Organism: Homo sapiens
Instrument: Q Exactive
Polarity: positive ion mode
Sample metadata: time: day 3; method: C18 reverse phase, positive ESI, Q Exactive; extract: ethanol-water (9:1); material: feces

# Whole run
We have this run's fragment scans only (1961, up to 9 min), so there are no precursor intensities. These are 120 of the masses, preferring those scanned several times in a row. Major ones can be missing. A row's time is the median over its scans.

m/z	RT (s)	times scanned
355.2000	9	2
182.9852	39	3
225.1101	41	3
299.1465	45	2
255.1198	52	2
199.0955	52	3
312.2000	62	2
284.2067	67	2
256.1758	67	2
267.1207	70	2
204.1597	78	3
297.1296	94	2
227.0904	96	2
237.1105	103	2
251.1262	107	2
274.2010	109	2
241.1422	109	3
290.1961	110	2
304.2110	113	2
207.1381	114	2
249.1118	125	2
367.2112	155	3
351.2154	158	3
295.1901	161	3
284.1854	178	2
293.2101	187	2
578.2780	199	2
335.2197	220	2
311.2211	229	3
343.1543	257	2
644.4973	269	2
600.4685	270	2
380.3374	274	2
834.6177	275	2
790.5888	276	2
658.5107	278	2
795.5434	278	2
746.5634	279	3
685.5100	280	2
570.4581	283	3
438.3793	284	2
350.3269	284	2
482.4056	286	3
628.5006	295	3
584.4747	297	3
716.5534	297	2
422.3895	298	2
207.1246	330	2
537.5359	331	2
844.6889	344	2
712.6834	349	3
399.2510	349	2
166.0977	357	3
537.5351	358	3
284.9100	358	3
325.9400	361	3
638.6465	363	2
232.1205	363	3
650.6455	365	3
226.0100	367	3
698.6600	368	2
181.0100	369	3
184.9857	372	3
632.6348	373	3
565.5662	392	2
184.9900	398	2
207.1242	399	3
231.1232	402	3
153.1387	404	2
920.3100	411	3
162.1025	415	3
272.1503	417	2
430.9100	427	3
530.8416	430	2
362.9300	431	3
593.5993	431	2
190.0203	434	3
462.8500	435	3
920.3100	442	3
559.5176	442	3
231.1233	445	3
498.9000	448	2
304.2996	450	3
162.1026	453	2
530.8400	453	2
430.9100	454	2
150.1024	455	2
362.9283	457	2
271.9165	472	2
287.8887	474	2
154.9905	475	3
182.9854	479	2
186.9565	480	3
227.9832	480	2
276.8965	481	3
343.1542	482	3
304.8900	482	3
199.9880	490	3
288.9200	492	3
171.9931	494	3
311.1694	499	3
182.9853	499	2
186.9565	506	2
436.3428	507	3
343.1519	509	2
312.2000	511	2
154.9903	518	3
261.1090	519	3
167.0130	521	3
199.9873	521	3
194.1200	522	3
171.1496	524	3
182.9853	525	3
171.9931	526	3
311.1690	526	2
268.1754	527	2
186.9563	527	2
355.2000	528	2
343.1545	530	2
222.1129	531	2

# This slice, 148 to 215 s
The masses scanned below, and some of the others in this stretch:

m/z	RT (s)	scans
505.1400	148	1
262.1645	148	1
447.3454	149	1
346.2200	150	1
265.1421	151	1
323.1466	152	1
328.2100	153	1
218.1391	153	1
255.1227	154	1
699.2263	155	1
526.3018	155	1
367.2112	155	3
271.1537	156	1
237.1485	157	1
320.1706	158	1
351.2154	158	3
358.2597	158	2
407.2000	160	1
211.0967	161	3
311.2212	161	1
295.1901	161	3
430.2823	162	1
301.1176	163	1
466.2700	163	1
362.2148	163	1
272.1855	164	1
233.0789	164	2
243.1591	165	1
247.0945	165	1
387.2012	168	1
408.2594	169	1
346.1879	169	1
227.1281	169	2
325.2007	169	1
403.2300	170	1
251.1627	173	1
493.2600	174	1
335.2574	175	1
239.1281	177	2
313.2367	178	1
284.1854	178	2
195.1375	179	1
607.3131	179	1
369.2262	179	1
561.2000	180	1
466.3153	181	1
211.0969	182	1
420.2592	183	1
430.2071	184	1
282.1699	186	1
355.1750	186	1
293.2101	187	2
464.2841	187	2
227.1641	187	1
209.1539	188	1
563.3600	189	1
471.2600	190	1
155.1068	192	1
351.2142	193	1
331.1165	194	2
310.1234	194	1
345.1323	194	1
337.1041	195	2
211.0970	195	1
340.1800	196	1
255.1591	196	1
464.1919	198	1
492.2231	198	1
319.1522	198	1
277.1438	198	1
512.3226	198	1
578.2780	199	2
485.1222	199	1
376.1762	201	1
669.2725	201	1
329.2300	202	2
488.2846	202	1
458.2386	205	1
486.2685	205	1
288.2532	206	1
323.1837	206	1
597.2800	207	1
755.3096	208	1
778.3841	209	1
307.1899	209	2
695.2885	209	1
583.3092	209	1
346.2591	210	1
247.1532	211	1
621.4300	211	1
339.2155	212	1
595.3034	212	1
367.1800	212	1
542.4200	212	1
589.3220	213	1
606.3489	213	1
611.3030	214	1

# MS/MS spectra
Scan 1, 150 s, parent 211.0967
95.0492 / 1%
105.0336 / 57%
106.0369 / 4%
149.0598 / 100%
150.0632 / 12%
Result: Tentatively 2-(2-Hydroxyethoxy)ethyl benzoate, O=C(OCCOCCO)c1ccccc1 or a related isomer (C11H14O4, [M+H]+). Class: Benzene and substituted derivatives.
Chance of each structure for C11H14O4 [M+H]+: 2-(2-Hydroxyethoxy)ethyl benzoate, O=C(OCCOCCO)c1ccccc1 (0.44) | something else (0.56)
Assigned peaks: 105.0336: C7H5O+ | 149.0598: C9H9O2+ (loss of C2H6O2)

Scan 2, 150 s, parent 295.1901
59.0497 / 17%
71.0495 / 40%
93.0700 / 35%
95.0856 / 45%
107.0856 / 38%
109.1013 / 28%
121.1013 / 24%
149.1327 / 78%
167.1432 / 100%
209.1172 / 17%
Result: C17H27O4+; most likely C17H26O4 as [M+H]+. No structure assigned.
Assigned peaks: 59.0497: C3H7O+ | 71.0495: C4H7O+ | 93.0700: C7H9+ | 95.0856: C7H11+ | 107.0856: C8H11+ | 109.1013: C8H13+ | 121.1013: C9H13+ | 149.1327: C11H17+ | 167.1432: C11H19O+ | 209.1172: C12H17O3+ (loss of C5H10O)

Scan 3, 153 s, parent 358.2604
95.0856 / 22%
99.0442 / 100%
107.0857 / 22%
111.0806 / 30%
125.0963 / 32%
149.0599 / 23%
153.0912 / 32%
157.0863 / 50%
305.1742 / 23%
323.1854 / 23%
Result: C19H36NO5+; most likely C19H32O5 as [M+NH4]+. No structure assigned. This scan alone may not settle the call.
Assigned peaks: 95.0856: C7H11+ | 99.0442: C5H7O2+ | 107.0857: C8H11+ | 111.0806: C7H11O+ | 125.0963: C8H13O+ | 149.0599: C9H9O2+ | 153.0912: C9H13O2+ | 157.0863: C8H13O3+

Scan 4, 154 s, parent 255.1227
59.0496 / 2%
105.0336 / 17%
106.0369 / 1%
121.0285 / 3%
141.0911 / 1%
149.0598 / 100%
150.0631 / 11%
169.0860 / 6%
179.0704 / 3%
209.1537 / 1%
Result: [M+H]+ of C13H18O5, probably 2-[2-(2-hydroxyethoxy)ethoxy]ethyl benzoate, O=C(OCCOCCOCCO)c1ccccc1. Class: Benzene and substituted derivatives.
Chance of each structure for C13H18O5 [M+H]+: 2-[2-(2-hydroxyethoxy)ethoxy]ethyl benzoate, O=C(OCCOCCOCCO)c1ccccc1 (0.79) | something else (0.21)
Assigned peaks: 105.0336: C7H5O+ benzoyl | 149.0598: C9H9O2+ (*CCOC(=O)c1ccccc1) | 169.0860: C9H13O3+ (loss of C4H6O2)

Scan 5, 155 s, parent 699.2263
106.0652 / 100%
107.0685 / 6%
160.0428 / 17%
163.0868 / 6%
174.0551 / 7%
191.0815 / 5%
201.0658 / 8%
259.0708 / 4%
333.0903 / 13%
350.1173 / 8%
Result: Composition C32H39N6O8S2+; not identified further. Class: Peptidomimetics.
Assigned peaks: 106.0652: C7H8N+ | 160.0428: C6H10NO2S+ | 163.0868: C9H11N2O+ | 174.0551: C10H8NO2+ | 191.0815: C10H11N2O2+

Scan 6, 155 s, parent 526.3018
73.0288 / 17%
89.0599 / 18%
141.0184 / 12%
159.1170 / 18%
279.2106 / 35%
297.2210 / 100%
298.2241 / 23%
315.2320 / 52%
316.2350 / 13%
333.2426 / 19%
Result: C27H44NO9+; most likely C27H40O9 as [M+NH4]+. No structure assigned. Class: Steroids and steroid derivatives.
Assigned peaks: 73.0288: C3H5O2+ | 89.0599: C4H9O2+ | 141.0184: C6H5O4+ | 159.1170: C12H15+ | 279.2106: C21H27+ | 297.2210: C21H29O+ | 315.2320: C21H31O2+ | 333.2426: C21H33O3+

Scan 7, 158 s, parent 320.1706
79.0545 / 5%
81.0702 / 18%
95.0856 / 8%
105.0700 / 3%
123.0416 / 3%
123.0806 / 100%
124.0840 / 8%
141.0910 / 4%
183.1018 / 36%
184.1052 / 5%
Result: C14H26NO7+; most likely C14H22O7 as [M+NH4]+. No structure assigned.
Chance of each structure for C14H22O7 [M+NH4]+: (3,4-diacetyloxy-5,6-dimethyloxan-2-yl)methyl acetate, CC(=O)OCC1OC(C)C(C)C(OC(C)=O)C1OC(C)=O (0.10) | CC(=O)OCC1OC(C)C(OC(C)=O)C(OC(C)=O)C1C (0.03) | something else (0.87)
Assigned peaks: 79.0545: C6H7+ | 81.0702: C6H9+ | 95.0856: C7H11+ | 123.0806: C8H11O+ | 183.1018: C10H15O3+

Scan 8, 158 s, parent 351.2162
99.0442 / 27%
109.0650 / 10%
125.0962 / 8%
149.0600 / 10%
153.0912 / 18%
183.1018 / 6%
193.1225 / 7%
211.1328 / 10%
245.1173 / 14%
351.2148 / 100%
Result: Composition C20H31O5+; not identified further. This scan alone may not settle the call.
Assigned peaks: 99.0442: C5H7O2+ | 109.0650: C7H9O+ | 125.0962: C8H13O+ | 149.0600: C9H9O2+ | 153.0912: C9H13O2+ | 183.1018: C10H15O3+ | 193.1225: C12H17O2+ | 211.1328: C12H19O3+ | 351.2148: precursor

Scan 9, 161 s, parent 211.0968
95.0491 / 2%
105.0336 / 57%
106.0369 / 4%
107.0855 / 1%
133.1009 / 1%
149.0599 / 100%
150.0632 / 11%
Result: Tentatively 2-(2-Hydroxyethoxy)ethyl benzoate, O=C(OCCOCCO)c1ccccc1 or a related isomer (C11H14O4, [M+H]+). Class: Benzene and substituted derivatives.
Chance of each structure for C11H14O4 [M+H]+: 2-(2-Hydroxyethoxy)ethyl benzoate, O=C(OCCOCCO)c1ccccc1 (0.44) | something else (0.56)
Assigned peaks: 105.0336: C7H5O+ | 149.0599: C9H9O2+ (loss of C2H6O2)

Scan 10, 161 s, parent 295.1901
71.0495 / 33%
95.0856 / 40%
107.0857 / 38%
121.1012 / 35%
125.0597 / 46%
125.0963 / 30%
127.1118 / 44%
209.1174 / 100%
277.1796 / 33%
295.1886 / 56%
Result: C17H27O4+; most likely C17H26O4 as [M+H]+. No structure assigned.
Assigned peaks: 71.0495: C4H7O+ | 95.0856: C7H11+ | 107.0857: C8H11+ | 121.1012: C9H13+ | 125.0597: C7H9O2+ | 125.0963: C8H13O+ | 127.1118: C8H15O+ | 209.1174: C12H17O3+ (loss of C5H10O) | 277.1796: C17H25O3+ (loss of H2O) | 295.1886: precursor

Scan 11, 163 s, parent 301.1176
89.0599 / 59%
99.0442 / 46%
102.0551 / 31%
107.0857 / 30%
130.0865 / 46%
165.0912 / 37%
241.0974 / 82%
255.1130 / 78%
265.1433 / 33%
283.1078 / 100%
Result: Best ion formula, uncertain: C16H17N2O4+.
Assigned peaks: 99.0442: C5H7O2+ | 102.0551: C4H8NO2+ | 107.0857: C8H11+ | 130.0865: C6H12NO2+ | 165.0912: C10H13O2+ | 241.0974: C14H13N2O2+ (loss of C2H4O2) | 255.1130: C15H15N2O2+ (loss of CH2O2) | 283.1078: C16H15N2O3+ (loss of H2O)

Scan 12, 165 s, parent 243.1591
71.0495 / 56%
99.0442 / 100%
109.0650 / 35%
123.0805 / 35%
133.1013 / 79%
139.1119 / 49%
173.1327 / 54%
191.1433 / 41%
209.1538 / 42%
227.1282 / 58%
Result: C13H23O4+; most likely C13H22O4 as [M+H]+. No structure assigned.
Assigned peaks: 71.0495: C4H7O+ | 99.0442: C5H7O2+ | 109.0650: C7H9O+ | 123.0805: C8H11O+ | 133.1013: C10H13+ | 139.1119: C9H15O+ | 227.1282: C12H19O4+ (loss of CH4)

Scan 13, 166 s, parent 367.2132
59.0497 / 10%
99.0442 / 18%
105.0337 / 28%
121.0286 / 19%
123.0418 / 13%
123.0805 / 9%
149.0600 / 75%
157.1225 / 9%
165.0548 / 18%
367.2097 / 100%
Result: C20H31O6+; most likely C20H30O6 as [M+H]+. No structure assigned.
Assigned peaks: 59.0497: C3H7O+ | 99.0442: C5H7O2+ | 105.0337: C7H5O+ | 121.0286: C7H5O2+ | 123.0805: C8H11O+ | 149.0600: C9H9O2+ | 157.1225: C9H17O2+ | 165.0548: C9H9O3+ | 367.2097: precursor

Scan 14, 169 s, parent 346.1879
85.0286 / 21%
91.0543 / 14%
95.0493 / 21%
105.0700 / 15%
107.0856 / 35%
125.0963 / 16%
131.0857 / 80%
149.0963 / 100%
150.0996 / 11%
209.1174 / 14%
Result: C16H28NO7+; most likely C16H24O7 as [M+NH4]+. No structure assigned.
Assigned peaks: 85.0286: C4H5O2+ | 91.0543: C7H7+ | 95.0493: C6H7O+ | 105.0700: C8H9+ | 107.0856: C8H11+ | 125.0963: C8H13O+ | 131.0857: C10H11+ | 149.0963: C10H13O+ | 209.1174: C12H17O3+

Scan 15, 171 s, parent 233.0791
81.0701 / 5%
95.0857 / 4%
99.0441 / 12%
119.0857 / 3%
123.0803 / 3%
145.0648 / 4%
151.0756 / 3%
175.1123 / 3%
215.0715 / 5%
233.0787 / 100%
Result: C11H14NaO4+; most likely C11H14O4 as [M+Na]+. No structure assigned. This scan alone may not settle the call.
Chance of each structure for C11H14O4 [M+Na]+: COc1ccc(CCC(=O)O)cc1OC (0.11) | something else (0.89)
Assigned peaks: 81.0701: C6H9+ | 95.0857: C7H11+ | 99.0441: C5H7O2+ | 119.0857: C9H11+ | 123.0803: C8H11O+ | 145.0648: C10H9O+ | 151.0756: C9H11O2+ (loss of C2H3NaO2) | 233.0787: precursor

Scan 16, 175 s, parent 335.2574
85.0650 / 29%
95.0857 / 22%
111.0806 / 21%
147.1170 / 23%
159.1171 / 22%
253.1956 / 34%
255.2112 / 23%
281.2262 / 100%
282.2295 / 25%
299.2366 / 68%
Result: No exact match. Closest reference: pregnenolone, CC(=O)C1CCC2C3CC=C4CC(O)CCC4(C)C3CCC12C ([M+H]+ 317.2475), shifted by +18.0106 (+H2O). That gives C21H35O3+. The scaffold is a hypothesis.
Assigned peaks: 85.0650: C5H9O+ | 95.0857: C7H11+ | 111.0806: C7H11O+ | 147.1170: C11H15+ | 159.1171: C12H15+ | 255.2112: C19H27+ | 281.2262: C21H29+ (loss of 3 H2O) | 299.2366: C21H31O+ (loss of 2 H2O)

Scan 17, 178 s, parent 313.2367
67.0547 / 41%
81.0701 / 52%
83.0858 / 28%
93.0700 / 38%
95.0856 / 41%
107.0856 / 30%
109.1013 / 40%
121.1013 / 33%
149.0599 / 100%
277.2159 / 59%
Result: Level 3: related to FA 18:1;O2, with -H2 (-2.0157 Da). Ion C18H33O4+, neutral C18H32O4. The formula is firmer than the structure.
Assigned peaks: 67.0547: C5H7+ | 81.0701: C6H9+ | 83.0858: C6H11+ | 93.0700: C7H9+ | 95.0856: C7H11+ | 107.0856: C8H11+ | 109.1013: C8H13+ | 121.1013: C9H13+ | 149.0599: C9H9O2+ | 277.2159: C18H29O2+ (loss of 2 H2O)

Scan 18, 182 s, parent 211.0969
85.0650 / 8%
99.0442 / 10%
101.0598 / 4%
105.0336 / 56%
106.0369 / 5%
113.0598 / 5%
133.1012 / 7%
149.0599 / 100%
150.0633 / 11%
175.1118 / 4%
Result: Tentatively 2-(2-Hydroxyethoxy)ethyl benzoate, O=C(OCCOCCO)c1ccccc1 or a related isomer (C11H14O4, [M+H]+). Class: Benzene and substituted derivatives.
Chance of each structure for C11H14O4 [M+H]+: 2-(2-Hydroxyethoxy)ethyl benzoate, O=C(OCCOCCO)c1ccccc1 (0.43) | something else (0.57)
Assigned peaks: 85.0650: C5H9O+ | 99.0442: C5H7O2+ | 105.0336: C7H5O+ | 113.0598: C6H9O2+ (loss of C5H6O2) | 133.1012: C10H13+ (loss of CH2O4) | 149.0599: C9H9O2+ (loss of C2H6O2)

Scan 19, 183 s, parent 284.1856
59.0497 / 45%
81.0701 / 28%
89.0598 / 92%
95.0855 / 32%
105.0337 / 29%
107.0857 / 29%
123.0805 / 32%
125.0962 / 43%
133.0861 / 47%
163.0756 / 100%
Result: C15H26NO4+; most likely C15H22O4 as [M+NH4]+. No structure assigned. This scan alone may not settle the call.
Assigned peaks: 59.0497: C3H7O+ | 81.0701: C6H9+ | 95.0855: C7H11+ | 105.0337: C7H5O+ | 107.0857: C8H11+ | 123.0805: C8H11O+ | 125.0962: C8H13O+

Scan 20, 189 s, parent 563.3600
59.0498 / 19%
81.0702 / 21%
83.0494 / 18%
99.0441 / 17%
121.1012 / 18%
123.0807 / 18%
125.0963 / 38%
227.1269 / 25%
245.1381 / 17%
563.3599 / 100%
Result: Fragments with one fitting formula: 121.1012 C9H13+, 81.0702 C6H9+, 59.0498 C3H7O+. Ranked ion formulas (unconfirmed): C32H51O8+ 0.26. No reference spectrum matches.

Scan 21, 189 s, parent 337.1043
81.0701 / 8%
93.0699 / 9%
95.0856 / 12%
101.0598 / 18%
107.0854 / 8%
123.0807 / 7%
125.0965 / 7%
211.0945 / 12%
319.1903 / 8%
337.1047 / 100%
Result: Best ion formula, uncertain: C15H22KO6+. This scan alone may not settle the call.
Assigned peaks: 81.0701: C6H9+ | 93.0699: C7H9+ | 95.0856: C7H11+ | 101.0598: C5H9O2+ | 107.0854: C8H11+ | 123.0807: C8H11O+ | 125.0965: C8H13O+ | 337.1047: precursor

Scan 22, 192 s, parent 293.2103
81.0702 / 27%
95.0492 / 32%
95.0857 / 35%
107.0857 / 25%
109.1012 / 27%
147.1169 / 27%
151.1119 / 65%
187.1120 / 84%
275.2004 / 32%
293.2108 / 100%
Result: Composition C18H29O3+; not identified further.
Assigned peaks: 81.0702: C6H9+ | 95.0492: C6H7O+ | 95.0857: C7H11+ | 107.0857: C8H11+ | 109.1012: C8H13+ | 147.1169: C11H15+ | 151.1119: C10H15O+ | 275.2004: C18H27O2+ (loss of H2O) | 293.2108: precursor

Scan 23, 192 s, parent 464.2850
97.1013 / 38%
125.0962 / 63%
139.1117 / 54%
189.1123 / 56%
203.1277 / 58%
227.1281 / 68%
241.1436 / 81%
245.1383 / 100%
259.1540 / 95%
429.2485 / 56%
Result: Best ion formula, uncertain: C22H42NO9+.
Assigned peaks: 97.1013: C7H13+ | 125.0962: C8H13O+ | 139.1117: C9H15O+ | 189.1123: C9H17O4+ | 203.1277: C10H19O4+ | 227.1281: C12H19O4+ | 241.1436: C13H21O4+ | 245.1383: C12H21O5+ | 259.1540: C13H23O5+ | 429.2485: C22H37O8+ (loss of H2O + NH3)

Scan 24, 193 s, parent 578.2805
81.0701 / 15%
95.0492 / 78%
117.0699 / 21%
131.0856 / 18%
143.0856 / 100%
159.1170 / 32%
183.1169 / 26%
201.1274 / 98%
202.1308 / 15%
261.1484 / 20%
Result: C26H44NO13+; most likely C26H40O13 as [M+NH4]+. No structure assigned.
Assigned peaks: 81.0701: C6H9+ | 95.0492: C6H7O+ | 117.0699: C9H9+ | 131.0856: C10H11+ | 143.0856: C11H11+ | 159.1170: C12H15+ | 183.1169: C14H15+ | 201.1274: C14H17O+ | 261.1484: C16H21O3+

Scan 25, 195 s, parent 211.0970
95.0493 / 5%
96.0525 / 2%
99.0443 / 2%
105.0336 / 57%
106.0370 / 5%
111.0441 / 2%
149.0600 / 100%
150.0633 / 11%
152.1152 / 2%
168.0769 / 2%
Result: Tentatively 2-(2-Hydroxyethoxy)ethyl benzoate, O=C(OCCOCCO)c1ccccc1 or a related isomer (C11H14O4, [M+H]+). Class: Benzene and substituted derivatives.
Chance of each structure for C11H14O4 [M+H]+: 2-(2-Hydroxyethoxy)ethyl benzoate, O=C(OCCOCCO)c1ccccc1 (0.44) | something else (0.56)
Assigned peaks: 95.0493: C6H7O+ | 105.0336: C7H5O+ | 149.0600: C9H9O2+ (loss of C2H6O2)

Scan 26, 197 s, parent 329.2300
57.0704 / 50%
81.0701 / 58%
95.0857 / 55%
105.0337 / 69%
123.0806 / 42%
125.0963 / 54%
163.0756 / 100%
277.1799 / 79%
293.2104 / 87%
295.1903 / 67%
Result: Best ion formula, uncertain: C18H33O5+. This scan alone may not settle the call.
Assigned peaks: 57.0704: C4H9+ | 81.0701: C6H9+ | 95.0857: C7H11+ | 105.0337: C7H5O+ | 123.0806: C8H11O+ | 125.0963: C8H13O+ | 163.0756: C10H11O2+ | 277.1799: C17H25O3+ | 293.2104: C18H29O3+ (loss of 2 H2O) | 295.1903: C17H27O4+

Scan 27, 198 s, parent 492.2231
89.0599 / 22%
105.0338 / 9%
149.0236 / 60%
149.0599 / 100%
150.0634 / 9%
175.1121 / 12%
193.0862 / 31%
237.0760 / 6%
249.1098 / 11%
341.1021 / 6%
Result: C25H34NO9+; most likely C25H30O9 as [M+NH4]+. No structure assigned.
Assigned peaks: 89.0599: C4H9O2+ | 105.0338: C7H5O+ | 149.0236: C8H5O3+ | 149.0599: C9H9O2+ | 175.1121: C12H15O+ | 193.0862: C11H13O3+ | 237.0760: C12H13O5+

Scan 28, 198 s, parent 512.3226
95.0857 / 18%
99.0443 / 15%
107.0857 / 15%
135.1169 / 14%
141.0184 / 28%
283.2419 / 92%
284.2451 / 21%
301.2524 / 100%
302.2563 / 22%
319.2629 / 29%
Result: C27H46NO8+; most likely C27H42O8 as [M+NH4]+. No structure assigned.
Chance of each structure for C27H42O8 [M+NH4]+: CC(=O)C1CCC2C3CCC4CC(OC5OC(C(=O)O)C(O)C(O)C5O)CCC4(C)C3CCC12C (in silico) (0.19) | something else (0.81)
Assigned peaks: 95.0857: C7H11+ | 99.0443: C5H7O2+ | 107.0857: C8H11+ | 135.1169: C10H15+ | 141.0184: C6H5O4+ | 283.2419: C21H31+ | 301.2524: C21H33O+ | 319.2629: C21H35O2+

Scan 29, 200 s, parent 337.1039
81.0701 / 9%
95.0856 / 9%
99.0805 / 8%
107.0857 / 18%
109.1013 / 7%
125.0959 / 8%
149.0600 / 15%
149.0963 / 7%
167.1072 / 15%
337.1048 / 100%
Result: Best ion formula, uncertain: C18H18NaO5+.
Assigned peaks: 81.0701: C6H9+ | 95.0856: C7H11+ | 99.0805: C6H11O+ | 107.0857: C8H11+ | 109.1013: C8H13+ | 125.0959: C8H13O+ | 149.0600: C9H9O2+ | 149.0963: C10H13O+ | 167.1072: C10H15O2+ | 337.1048: precursor

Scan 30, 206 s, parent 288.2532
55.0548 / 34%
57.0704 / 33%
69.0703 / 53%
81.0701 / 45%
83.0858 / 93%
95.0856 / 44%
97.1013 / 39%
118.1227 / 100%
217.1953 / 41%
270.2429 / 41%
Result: Composition C16H34NO3+; not identified further.
Assigned peaks: 55.0548: C4H7+ | 57.0704: C4H9+ | 69.0703: C5H9+ | 81.0701: C6H9+ | 83.0858: C6H11+ | 95.0856: C7H11+ | 97.1013: C7H13+ | 118.1227: C6H16NO+ | 217.1953: C16H25+ | 270.2429: C16H32NO2+ (loss of H2O)

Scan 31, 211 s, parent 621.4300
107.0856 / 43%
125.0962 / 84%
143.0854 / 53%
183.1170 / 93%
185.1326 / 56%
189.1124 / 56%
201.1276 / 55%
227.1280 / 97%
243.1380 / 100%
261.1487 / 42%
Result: Fragments with one fitting formula: 143.0854 C11H11+, 107.0856 C8H11+. Ranked ion formulas (unconfirmed): C34H62NaO8+ 0.10. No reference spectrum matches.

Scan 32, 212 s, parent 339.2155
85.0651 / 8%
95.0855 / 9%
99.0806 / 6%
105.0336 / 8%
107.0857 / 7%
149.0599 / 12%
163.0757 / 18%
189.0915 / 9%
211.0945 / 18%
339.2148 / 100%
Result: C19H31O5+; most likely C19H30O5 as [M+H]+. No structure assigned. This scan alone may not settle the call.
Chance of each structure for C19H30O5 [M+H]+: idebenone, COC1=C(OC)C(=O)C(CCCCCCCCCCO)=C(C)C1=O (0.22) | something else (0.78)
Assigned peaks: 85.0651: C5H9O+ | 95.0855: C7H11+ | 99.0806: C6H11O+ | 105.0336: C7H5O+ | 107.0857: C8H11+ | 149.0599: C9H9O2+ | 163.0757: C10H11O2+ | 339.2148: precursor

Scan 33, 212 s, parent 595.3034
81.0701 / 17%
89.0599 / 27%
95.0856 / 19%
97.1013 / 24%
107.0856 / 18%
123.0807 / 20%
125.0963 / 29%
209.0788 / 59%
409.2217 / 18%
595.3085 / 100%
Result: Fragments with one fitting formula: 107.0856 C8H11+, 97.1013 C7H13+, 95.0856 C7H11+, 89.0599 C4H9O2+, 81.0701 C6H9+. Formula: undetermined. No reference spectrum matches.

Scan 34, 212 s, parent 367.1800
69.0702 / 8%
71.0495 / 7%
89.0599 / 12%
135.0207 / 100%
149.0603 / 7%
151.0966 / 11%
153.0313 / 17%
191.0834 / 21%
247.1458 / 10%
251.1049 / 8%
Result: Fragments with one fitting formula: 89.0599 C4H9O2+, 69.0702 C5H9+. Ranked ion formulas (unconfirmed): C16H33O5P2+ 0.09. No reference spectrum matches.

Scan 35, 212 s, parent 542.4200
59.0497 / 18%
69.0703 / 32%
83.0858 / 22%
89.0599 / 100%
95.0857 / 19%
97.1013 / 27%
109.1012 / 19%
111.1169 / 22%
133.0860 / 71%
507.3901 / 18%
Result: Fragments with one fitting formula: 111.1169 C8H15+, 109.1012 C8H13+, 97.1013 C7H13+, 95.0857 C7H11+, 89.0599 C4H9O2+, 83.0858 C6H11+, 69.0703 C5H9+, 59.0497 C3H7O+. Formula: undetermined. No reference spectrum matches.

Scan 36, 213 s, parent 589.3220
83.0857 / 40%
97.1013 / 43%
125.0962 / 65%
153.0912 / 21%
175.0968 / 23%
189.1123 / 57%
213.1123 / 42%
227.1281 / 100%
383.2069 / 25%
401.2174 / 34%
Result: Best ion formula, uncertain: C29H49O12+.
Assigned peaks: 83.0857: C6H11+ | 97.1013: C7H13+ | 125.0962: C8H13O+ | 153.0912: C9H13O2+ | 175.0968: C8H15O4+ | 189.1123: C9H17O4+ | 213.1123: C11H17O4+ | 227.1281: C12H19O4+ | 383.2069: C20H31O7+ | 401.2174: C20H33O8+

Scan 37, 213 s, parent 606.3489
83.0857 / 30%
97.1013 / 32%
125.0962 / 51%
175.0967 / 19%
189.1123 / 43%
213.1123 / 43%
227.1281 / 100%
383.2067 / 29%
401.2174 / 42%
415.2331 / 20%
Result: Best ion formula, uncertain: C29H52NO12+.
Assigned peaks: 83.0857: C6H11+ | 97.1013: C7H13+ | 125.0962: C8H13O+ | 175.0967: C8H15O4+ | 189.1123: C9H17O4+ | 213.1123: C11H17O4+ | 227.1281: C12H19O4+ | 383.2067: C20H31O7+ | 401.2174: C20H33O8+ | 415.2331: C21H35O8+

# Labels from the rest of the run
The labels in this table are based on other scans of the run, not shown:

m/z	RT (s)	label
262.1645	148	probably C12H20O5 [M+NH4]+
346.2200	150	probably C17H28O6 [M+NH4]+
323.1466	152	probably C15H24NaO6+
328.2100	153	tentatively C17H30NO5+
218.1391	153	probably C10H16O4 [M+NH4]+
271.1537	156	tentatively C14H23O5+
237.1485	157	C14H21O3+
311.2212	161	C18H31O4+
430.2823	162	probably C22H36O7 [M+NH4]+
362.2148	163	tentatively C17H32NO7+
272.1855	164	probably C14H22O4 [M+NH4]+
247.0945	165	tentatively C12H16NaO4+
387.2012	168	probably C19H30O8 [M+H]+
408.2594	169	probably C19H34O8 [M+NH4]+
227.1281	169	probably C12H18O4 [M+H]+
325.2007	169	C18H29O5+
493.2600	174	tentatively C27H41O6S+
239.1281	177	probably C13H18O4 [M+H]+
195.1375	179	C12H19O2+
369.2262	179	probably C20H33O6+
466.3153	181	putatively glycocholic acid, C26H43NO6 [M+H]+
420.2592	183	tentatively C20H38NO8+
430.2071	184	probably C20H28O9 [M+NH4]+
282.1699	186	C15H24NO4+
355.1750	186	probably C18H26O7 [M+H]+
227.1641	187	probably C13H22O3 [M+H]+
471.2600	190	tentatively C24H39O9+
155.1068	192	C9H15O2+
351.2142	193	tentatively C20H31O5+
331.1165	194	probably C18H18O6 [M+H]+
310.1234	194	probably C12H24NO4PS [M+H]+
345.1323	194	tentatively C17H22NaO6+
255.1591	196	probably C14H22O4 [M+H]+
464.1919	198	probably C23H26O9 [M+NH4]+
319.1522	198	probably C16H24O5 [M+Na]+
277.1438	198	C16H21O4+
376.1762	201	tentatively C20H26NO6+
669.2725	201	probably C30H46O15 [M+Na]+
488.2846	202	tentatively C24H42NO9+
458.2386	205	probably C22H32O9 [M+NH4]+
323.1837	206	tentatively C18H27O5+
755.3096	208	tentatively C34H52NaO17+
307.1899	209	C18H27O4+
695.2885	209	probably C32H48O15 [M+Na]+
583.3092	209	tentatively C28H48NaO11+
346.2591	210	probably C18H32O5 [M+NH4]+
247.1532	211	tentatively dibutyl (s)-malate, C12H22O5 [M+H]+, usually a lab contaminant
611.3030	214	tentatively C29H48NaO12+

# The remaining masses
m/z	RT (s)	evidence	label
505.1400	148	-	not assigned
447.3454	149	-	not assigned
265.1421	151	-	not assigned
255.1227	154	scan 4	likely 2-[2-(2-hydroxyethoxy)ethoxy]ethyl benzoate, C13H18O5 [M+H]+, usually a lab contaminant
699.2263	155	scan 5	C32H39N6O8S2+
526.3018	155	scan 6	probably C27H40O9 [M+NH4]+
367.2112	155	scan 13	probably C20H30O6 [M+H]+
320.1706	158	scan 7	probably C14H22O7 [M+NH4]+
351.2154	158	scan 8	probably C20H31O5+
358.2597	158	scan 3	probably C19H32O5 [M+NH4]+
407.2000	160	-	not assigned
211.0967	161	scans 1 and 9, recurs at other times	tentatively 2-(2-Hydroxyethoxy)ethyl benzoate or an isomer, C11H14O4 [M+H]+, usually a lab contaminant (perhaps background, or a peak's tail)
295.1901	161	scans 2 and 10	probably C17H26O4 [M+H]+
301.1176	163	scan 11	tentatively C16H17N2O4+
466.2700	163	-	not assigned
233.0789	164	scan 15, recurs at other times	probably C11H14O4 [M+Na]+ (perhaps background, or a peak's tail)
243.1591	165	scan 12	probably C13H22O4 [M+H]+
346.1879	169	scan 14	probably C16H24O7 [M+NH4]+
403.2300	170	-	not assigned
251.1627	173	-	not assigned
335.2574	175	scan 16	C21H35O3+
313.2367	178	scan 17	C18H33O4+
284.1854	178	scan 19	probably C15H22O4 [M+NH4]+
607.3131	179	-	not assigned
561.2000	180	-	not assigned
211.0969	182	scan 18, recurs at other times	tentatively 2-(2-Hydroxyethoxy)ethyl benzoate or an isomer, C11H14O4 [M+H]+, usually a lab contaminant (perhaps background, or a peak's tail)
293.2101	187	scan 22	C18H29O3+
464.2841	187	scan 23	tentatively C22H42NO9+
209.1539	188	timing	probably [M+H-H2O]+ of the molecule that gives 227.1641 (C13H22O3)
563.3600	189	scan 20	not assigned
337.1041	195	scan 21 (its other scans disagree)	tentatively C15H22KO6+
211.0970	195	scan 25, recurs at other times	tentatively 2-(2-Hydroxyethoxy)ethyl benzoate or an isomer, C11H14O4 [M+H]+, usually a lab contaminant (perhaps background, or a peak's tail)
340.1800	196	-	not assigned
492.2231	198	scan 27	probably C25H30O9 [M+NH4]+
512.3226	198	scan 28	probably C27H42O8 [M+NH4]+
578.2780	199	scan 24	probably C26H40O13 [M+NH4]+
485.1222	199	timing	probably [M+K]+ of the molecule that gives 464.1919 (C23H26O9)
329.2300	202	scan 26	tentatively C18H33O5+
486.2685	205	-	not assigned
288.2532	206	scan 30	C16H34NO3+
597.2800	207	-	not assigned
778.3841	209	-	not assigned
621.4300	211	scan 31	not assigned
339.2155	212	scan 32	probably C19H30O5 [M+H]+
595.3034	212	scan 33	not assigned
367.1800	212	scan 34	not assigned
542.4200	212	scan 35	not assigned
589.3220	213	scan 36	tentatively C29H49O12+
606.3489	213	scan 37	tentatively C29H52NO12+

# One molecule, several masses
- At 187 s, 2 masses probably come from one molecule, C13H22O3: 227.1641 [M+H]+ and 209.1539 [M+H-H2O]+.
- At 198 s, 2 masses probably come from one molecule, C23H26O9: 464.1919 [M+NH4]+ and 485.1222 [M+K]+.